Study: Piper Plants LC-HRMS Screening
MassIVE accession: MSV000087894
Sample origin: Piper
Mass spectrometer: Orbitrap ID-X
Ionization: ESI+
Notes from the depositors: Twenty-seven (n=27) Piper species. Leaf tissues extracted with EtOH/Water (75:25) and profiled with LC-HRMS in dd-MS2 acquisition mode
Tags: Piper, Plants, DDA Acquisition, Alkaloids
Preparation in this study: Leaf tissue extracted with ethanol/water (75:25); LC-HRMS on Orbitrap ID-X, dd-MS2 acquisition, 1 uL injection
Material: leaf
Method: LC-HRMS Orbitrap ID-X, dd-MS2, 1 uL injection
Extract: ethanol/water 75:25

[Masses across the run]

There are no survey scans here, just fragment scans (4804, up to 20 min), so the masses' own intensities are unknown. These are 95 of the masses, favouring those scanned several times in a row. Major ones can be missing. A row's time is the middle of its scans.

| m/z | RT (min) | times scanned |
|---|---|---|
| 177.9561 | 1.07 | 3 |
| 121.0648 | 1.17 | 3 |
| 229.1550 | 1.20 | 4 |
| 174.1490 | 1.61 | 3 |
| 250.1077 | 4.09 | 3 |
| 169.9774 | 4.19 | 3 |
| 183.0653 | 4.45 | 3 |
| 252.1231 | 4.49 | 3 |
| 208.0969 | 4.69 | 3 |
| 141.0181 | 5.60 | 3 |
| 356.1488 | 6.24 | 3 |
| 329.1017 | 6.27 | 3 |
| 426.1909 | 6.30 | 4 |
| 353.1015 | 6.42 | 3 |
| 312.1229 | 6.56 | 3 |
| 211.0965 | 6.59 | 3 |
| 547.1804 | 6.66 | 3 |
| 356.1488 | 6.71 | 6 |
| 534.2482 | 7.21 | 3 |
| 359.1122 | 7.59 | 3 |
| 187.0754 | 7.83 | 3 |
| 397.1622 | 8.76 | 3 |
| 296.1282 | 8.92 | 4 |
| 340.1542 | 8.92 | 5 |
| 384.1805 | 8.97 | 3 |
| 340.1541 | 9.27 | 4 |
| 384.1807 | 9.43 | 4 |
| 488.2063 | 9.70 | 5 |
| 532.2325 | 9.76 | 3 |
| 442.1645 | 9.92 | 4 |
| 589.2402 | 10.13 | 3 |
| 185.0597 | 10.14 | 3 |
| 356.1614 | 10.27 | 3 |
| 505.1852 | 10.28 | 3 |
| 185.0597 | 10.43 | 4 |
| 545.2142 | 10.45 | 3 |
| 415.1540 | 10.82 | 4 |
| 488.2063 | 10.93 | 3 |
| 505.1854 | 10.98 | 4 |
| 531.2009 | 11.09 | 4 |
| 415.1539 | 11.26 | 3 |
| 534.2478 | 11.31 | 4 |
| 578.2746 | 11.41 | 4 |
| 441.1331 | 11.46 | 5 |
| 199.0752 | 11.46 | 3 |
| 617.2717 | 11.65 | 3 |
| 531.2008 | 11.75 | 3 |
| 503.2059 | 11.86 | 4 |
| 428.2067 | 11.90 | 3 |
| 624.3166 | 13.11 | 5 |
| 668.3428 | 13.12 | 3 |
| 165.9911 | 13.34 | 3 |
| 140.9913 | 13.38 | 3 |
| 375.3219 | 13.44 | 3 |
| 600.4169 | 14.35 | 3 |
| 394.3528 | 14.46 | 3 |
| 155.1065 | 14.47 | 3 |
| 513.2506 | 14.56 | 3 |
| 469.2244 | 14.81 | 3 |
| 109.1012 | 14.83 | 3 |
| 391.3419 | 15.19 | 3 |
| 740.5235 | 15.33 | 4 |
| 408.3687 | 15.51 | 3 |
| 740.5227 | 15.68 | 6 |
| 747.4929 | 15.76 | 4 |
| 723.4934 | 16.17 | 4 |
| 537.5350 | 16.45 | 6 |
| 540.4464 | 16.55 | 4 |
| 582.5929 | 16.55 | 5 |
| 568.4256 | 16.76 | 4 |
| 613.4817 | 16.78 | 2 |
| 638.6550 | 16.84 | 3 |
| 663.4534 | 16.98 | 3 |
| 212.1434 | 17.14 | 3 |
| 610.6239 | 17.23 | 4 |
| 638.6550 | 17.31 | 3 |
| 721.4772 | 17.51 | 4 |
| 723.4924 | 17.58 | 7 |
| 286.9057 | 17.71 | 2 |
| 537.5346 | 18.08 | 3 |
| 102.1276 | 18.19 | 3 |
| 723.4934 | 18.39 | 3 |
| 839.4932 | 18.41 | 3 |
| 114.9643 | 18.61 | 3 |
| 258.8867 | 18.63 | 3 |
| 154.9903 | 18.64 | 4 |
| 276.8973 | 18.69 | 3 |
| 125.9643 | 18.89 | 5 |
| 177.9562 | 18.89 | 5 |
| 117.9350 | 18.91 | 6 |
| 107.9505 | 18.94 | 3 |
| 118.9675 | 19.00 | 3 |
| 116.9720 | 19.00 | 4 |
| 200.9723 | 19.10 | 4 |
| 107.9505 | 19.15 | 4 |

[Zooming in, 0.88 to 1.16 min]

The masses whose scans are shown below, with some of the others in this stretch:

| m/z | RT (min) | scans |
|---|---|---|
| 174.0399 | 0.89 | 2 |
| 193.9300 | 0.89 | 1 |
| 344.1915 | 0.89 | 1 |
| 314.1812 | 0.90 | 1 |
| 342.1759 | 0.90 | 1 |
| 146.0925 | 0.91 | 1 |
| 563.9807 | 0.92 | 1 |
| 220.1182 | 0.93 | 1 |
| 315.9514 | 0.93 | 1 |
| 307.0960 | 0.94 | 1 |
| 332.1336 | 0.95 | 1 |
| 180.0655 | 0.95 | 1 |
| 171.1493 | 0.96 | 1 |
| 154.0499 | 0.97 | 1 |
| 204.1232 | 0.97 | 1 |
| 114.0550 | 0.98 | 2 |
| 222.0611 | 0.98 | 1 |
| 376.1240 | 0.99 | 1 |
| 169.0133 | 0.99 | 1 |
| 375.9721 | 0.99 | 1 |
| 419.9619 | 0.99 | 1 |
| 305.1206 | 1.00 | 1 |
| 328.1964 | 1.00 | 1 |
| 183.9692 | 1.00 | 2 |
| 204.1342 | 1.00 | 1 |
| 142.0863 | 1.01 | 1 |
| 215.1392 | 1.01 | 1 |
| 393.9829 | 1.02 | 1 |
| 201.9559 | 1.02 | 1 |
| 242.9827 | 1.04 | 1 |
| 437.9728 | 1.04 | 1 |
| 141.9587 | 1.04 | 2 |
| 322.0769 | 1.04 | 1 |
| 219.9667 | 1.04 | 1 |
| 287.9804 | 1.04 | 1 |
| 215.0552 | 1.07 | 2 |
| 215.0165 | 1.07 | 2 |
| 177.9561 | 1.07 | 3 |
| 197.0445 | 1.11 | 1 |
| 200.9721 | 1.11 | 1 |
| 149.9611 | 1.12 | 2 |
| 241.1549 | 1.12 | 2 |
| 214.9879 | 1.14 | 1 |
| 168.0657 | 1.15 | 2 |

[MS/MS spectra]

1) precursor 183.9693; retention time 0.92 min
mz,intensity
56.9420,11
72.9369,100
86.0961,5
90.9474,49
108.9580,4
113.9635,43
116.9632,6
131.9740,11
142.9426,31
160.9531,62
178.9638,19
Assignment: Reads as inorganic or metal-containing ion.

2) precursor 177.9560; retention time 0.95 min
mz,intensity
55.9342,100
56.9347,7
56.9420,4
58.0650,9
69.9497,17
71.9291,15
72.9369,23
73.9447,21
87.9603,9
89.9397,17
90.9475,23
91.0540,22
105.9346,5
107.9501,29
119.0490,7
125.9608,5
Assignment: Reads as inorganic or metal-containing ion.

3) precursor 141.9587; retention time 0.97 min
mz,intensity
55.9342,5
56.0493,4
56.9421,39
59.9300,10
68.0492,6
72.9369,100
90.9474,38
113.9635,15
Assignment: Reads as inorganic or metal-containing ion.

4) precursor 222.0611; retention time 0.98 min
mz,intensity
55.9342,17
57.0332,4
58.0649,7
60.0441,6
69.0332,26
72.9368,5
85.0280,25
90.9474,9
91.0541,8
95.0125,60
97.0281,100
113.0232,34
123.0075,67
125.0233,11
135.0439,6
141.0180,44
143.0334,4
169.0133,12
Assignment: Ion C7H12NO7+, likely [M+NH4]+ of C7H8O7; structure open.
Peak formulas, by exact mass:
57.0332 = C3H5O+
69.0332 = C4H5O+
85.0280 = C4H5O2+
95.0125 = C5H3O2+
97.0281 = C5H5O2+
113.0232 = C5H5O3+
125.0233 = C6H5O3+
141.0180 = C6H5O4+
143.0334 = C6H7O4+
169.0133 = C7H5O5+

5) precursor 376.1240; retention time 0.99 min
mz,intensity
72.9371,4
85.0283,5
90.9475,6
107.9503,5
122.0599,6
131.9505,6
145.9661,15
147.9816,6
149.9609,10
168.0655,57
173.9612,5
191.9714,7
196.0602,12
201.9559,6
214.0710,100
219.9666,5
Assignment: Ion C15H22NO10+, likely [M+H]+ of C15H21NO10; structure open.
Peak formulas, by exact mass:
85.0283 = C4H5O2+
122.0599 = C7H8NO+
168.0655 = C8H10NO3+
196.0602 = C9H10NO4+
214.0710 = C9H12NO5+

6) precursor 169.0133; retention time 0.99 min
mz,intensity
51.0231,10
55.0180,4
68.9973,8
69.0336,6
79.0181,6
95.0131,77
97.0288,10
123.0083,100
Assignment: Appears at about the same time as scan 4, and the two masses fit one molecule, C7H8O7, as [M+NH4]+ there and [M+H-2H2O]+ here. The ion is then C7H5O5+.
Peak formulas, by exact mass:
51.0231 = C4H3+
55.0180 = C3H3O+
68.9973 = C3HO2+
69.0336 = C4H5O+
79.0181 = C5H3O+
95.0131 = C5H3O2+
97.0288 = C5H5O2+
Ranked candidates for C7H4O5 [M+H]+:
19% 3-(2,5-dioxofuran-3-yl)prop-2-enoic acid, O=C(O)C=CC1=CC(=O)OC1=O
6% 6-formyl-4-oxopyran-2-carboxylic acid, O=Cc1cc(=O)cc(C(=O)O)o1
5% O=Cc1cc(C(=O)O)oc(=O)c1 (in silico)
3% O=Cc1ccc(C(=O)O)oc1=O (in silico)
67% other

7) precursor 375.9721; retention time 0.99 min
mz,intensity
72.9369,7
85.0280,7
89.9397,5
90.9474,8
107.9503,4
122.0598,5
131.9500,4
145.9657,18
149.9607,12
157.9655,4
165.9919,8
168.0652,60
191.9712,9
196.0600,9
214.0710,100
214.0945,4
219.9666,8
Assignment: Fragments with one fitting formula: 168.0652 C8H10NO3+, 85.0280 C4H5O2+.

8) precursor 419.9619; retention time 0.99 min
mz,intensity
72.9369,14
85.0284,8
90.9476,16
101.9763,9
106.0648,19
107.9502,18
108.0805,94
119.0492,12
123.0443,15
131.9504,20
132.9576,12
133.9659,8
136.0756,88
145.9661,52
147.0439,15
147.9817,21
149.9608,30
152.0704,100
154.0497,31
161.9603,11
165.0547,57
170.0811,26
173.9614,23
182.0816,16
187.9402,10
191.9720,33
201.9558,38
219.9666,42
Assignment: Fragments with one fitting formula: 170.0811 C8H12NO3+, 154.0497 C7H8NO3+, 152.0704 C8H10NO2+, 136.0756 C8H10NO+, 123.0443 C7H7O2+, 108.0805 C7H10N+, 106.0648 C7H8N+, 85.0284 C4H5O2+. Often a marker: 136.0756 (tyrosine immonium); isomers are possible.

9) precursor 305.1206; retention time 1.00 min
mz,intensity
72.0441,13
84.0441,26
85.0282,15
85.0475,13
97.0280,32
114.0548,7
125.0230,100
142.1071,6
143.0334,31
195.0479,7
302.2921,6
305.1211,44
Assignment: Fragments with one fitting formula: 125.0230 C6H5O3+, 114.0548 C5H8NO2+, 97.0280 C5H5O2+, 85.0282 C4H5O2+, 84.0441 C4H6NO+, 72.0441 C3H6NO+. Often a marker: 84.0441 (glutamate or glutamine fragment); isomers are possible.

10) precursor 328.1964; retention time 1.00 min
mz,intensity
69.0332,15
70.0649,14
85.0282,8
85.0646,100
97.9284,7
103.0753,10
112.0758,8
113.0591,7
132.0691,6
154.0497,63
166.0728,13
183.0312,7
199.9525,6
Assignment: Fragments with one fitting formula: 113.0591 C6H9O2+, 112.0758 C6H10NO+, 103.0753 C5H11O2+, 85.0646 C5H9O+, 85.0282 C4H5O2+, 70.0649 C4H8N+, 69.0332 C4H5O+.

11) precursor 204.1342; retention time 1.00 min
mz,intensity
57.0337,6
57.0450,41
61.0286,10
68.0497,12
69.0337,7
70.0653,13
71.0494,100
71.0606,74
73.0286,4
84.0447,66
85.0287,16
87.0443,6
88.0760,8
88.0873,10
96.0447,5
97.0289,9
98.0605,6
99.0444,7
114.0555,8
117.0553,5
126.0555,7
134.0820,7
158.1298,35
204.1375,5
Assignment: Ion C8H18N3O3+, likely [M+H]+ of C8H17N3O3; structure open. Class: Hydroxy acids and derivatives.
Peak formulas, by exact mass:
57.0337 = C3H5O+
57.0450 = C2H5N2+
61.0286 = C2H5O2+
68.0497 = C4H6N+
69.0337 = C4H5O+
70.0653 = C4H8N+
71.0494 = C4H7O+
71.0606 = C3H7N2+
73.0286 = C3H5O2+
84.0447 = C4H6NO+
85.0287 = C4H5O2+
87.0443 = C4H7O2+
88.0760 = C4H10NO+
88.0873 = C3H10N3+
96.0447 = C5H6NO+
97.0289 = C5H5O2+
98.0605 = C5H8NO+
99.0444 = C5H7O2+
114.0555 = C5H8NO2+
117.0553 = C5H9O3+
126.0555 = C6H8NO2+
Ranked candidates for C8H17N3O3 [M+H]+:
19% CN=C(NC)NCCCC(O)C(=O)O (in silico)
81% other

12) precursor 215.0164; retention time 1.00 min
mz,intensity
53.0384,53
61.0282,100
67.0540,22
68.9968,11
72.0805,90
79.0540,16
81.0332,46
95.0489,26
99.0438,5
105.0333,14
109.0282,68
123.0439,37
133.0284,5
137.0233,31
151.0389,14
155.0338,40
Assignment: Fragments with one fitting formula: 81.0332 C5H5O+, 61.0282 C2H5O2+.

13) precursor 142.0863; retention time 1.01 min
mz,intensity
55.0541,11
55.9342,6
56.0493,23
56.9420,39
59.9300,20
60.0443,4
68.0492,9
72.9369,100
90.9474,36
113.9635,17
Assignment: Ion formula probably C7H12NO2+. Much of the strong signal is not assigned to this ion.

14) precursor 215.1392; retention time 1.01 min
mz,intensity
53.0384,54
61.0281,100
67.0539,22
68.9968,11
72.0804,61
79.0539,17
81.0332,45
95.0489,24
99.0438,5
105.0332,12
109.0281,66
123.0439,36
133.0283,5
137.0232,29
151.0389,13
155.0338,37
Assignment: Ion formula probably C10H19N2O3+.
Peak formulas, by exact mass:
53.0384 = C4H5+
61.0281 = C2H5O2+
67.0539 = C5H7+
68.9968 = C3HO2+
72.0804 = C4H10N+
79.0539 = C6H7+
81.0332 = C5H5O+
95.0489 = C6H7O+
99.0438 = C5H7O2+
105.0332 = C7H5O+
109.0281 = C6H5O2+
123.0439 = C7H7O2+

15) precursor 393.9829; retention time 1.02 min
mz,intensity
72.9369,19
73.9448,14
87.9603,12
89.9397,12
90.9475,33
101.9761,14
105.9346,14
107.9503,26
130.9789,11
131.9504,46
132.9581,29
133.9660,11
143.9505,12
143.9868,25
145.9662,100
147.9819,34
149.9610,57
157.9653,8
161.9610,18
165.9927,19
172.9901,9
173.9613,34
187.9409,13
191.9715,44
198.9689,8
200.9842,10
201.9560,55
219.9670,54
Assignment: Reads as inorganic or metal-containing ion.

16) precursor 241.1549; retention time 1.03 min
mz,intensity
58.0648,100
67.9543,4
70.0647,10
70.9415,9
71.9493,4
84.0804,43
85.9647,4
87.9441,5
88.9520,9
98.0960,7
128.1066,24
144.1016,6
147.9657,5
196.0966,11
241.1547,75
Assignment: The ion is C12H21N2O3+. Class: Carboxylic acids and derivatives.
Peak formulas, by exact mass:
58.0648 = C3H8N+
70.0647 = C4H8N+
84.0804 = C5H10N+
98.0960 = C6H12N+
128.1066 = C7H14NO+
144.1016 = C7H14NO2+
196.0966 = C10H14NO3+
241.1547 = C12H21N2O3+ precursor

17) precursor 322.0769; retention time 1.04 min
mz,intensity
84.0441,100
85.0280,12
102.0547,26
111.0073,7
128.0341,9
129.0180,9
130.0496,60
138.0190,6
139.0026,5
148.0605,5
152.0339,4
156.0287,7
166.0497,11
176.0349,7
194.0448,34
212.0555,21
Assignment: Ion C11H16NO10+, likely [M+H]+ of C11H15NO10; structure open. Class: Carboxylic acids and derivatives.
Peak formulas, by exact mass:
84.0441 = C4H6NO+
85.0280 = C4H5O2+
102.0547 = C4H8NO2+
111.0073 = C5H3O3+
128.0341 = C5H6NO3+
129.0180 = C5H5O4+
130.0496 = C5H8NO3+
138.0190 = C6H4NO3+
148.0605 = C5H10NO4+
152.0339 = C7H6NO3+
156.0287 = C6H6NO4+
166.0497 = C8H8NO3+
194.0448 = C9H8NO4+
212.0555 = C9H10NO5+

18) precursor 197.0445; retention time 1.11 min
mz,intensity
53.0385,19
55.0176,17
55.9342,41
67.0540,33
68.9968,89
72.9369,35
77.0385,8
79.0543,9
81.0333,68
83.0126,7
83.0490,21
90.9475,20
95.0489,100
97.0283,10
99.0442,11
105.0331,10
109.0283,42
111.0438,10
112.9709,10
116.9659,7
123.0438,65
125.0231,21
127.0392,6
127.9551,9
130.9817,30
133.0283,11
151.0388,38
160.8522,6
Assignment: Ion C9H9O5+, likely [M+H]+ of C9H8O5; structure open.
Peak formulas, by exact mass:
53.0385 = C4H5+
55.0176 = C3H3O+
67.0540 = C5H7+
68.9968 = C3HO2+
77.0385 = C6H5+
79.0543 = C6H7+
81.0333 = C5H5O+
83.0126 = C4H3O2+
83.0490 = C5H7O+
95.0489 = C6H7O+
97.0283 = C5H5O2+
99.0442 = C5H7O2+
105.0331 = C7H5O+
109.0283 = C6H5O2+
111.0438 = C6H7O2+
123.0438 = C7H7O2+
125.0231 = C6H5O3+
127.0392 = C6H7O3+
133.0283 = C8H5O2+
151.0388 = C8H7O3+

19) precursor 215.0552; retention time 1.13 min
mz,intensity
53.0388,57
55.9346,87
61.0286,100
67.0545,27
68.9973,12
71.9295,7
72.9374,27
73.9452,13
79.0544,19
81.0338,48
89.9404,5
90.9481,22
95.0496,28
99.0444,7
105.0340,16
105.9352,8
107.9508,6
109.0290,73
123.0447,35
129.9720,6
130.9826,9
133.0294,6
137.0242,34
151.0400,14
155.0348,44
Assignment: The ion is C9H11O6+. Another ion of the same compound would help confirm this.
Peak formulas, by exact mass:
53.0388 = C4H5+
61.0286 = C2H5O2+
67.0545 = C5H7+
68.9973 = C3HO2+
79.0544 = C6H7+
81.0338 = C5H5O+
95.0496 = C6H7O+
99.0444 = C5H7O2+
105.0340 = C7H5O+
109.0290 = C6H5O2+
123.0447 = C7H7O2+

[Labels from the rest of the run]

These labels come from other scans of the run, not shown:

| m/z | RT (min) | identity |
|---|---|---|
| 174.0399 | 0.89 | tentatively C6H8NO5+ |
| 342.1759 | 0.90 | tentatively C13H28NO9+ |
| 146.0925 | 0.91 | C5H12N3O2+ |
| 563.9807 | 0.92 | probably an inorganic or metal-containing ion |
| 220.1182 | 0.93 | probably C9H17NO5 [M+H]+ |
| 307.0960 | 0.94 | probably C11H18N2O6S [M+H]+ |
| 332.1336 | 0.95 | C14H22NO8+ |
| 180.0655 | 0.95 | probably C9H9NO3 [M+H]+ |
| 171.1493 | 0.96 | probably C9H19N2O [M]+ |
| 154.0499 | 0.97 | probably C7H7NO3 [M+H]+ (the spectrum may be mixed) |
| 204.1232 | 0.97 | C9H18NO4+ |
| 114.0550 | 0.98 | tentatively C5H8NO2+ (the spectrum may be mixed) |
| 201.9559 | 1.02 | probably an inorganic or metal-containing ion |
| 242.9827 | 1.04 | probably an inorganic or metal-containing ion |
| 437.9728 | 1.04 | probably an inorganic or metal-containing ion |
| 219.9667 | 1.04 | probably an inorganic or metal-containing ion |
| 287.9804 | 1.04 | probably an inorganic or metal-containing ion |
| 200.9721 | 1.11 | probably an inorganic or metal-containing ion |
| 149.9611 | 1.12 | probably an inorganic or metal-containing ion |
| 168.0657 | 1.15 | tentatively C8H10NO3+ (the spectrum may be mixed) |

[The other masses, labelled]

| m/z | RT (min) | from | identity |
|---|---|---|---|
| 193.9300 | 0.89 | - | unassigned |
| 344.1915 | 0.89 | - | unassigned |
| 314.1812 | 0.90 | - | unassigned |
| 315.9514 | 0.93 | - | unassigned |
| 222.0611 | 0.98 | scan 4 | probably C7H8O7 [M+NH4]+ |
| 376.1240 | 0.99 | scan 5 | probably C15H21NO10 [M+H]+ |
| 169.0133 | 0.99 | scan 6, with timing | probably [M+H-2H2O]+ of the molecule that gives 222.0611 (C7H8O7) |
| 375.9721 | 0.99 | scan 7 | unassigned |
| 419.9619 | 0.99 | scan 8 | unassigned |
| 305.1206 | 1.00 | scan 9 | unassigned |
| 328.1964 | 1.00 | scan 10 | unassigned |
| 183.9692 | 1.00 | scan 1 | probably an inorganic or metal-containing ion |
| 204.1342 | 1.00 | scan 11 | probably C8H17N3O3 [M+H]+ |
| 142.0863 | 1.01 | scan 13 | tentatively C7H12NO2+ (the spectrum may be mixed) |
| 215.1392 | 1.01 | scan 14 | tentatively C10H19N2O3+ |
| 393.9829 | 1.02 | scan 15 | probably an inorganic or metal-containing ion |
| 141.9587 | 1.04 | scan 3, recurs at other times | probably an inorganic or metal-containing ion (perhaps background, or a peak's tail) |
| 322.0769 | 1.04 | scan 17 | probably C11H15NO10 [M+H]+ |
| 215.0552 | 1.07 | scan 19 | probably C9H11O6+ |
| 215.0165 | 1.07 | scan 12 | unassigned |
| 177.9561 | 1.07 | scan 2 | probably an inorganic or metal-containing ion |
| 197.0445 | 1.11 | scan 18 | probably C9H8O5 [M+H]+ |
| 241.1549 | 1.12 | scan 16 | C12H21N2O3+ |
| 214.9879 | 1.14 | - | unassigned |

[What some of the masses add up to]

- At 0.98 min, 2 masses probably come from one molecule, C7H8O7: 222.0611 [M+NH4]+ and 169.0133 [M+H-2H2O]+.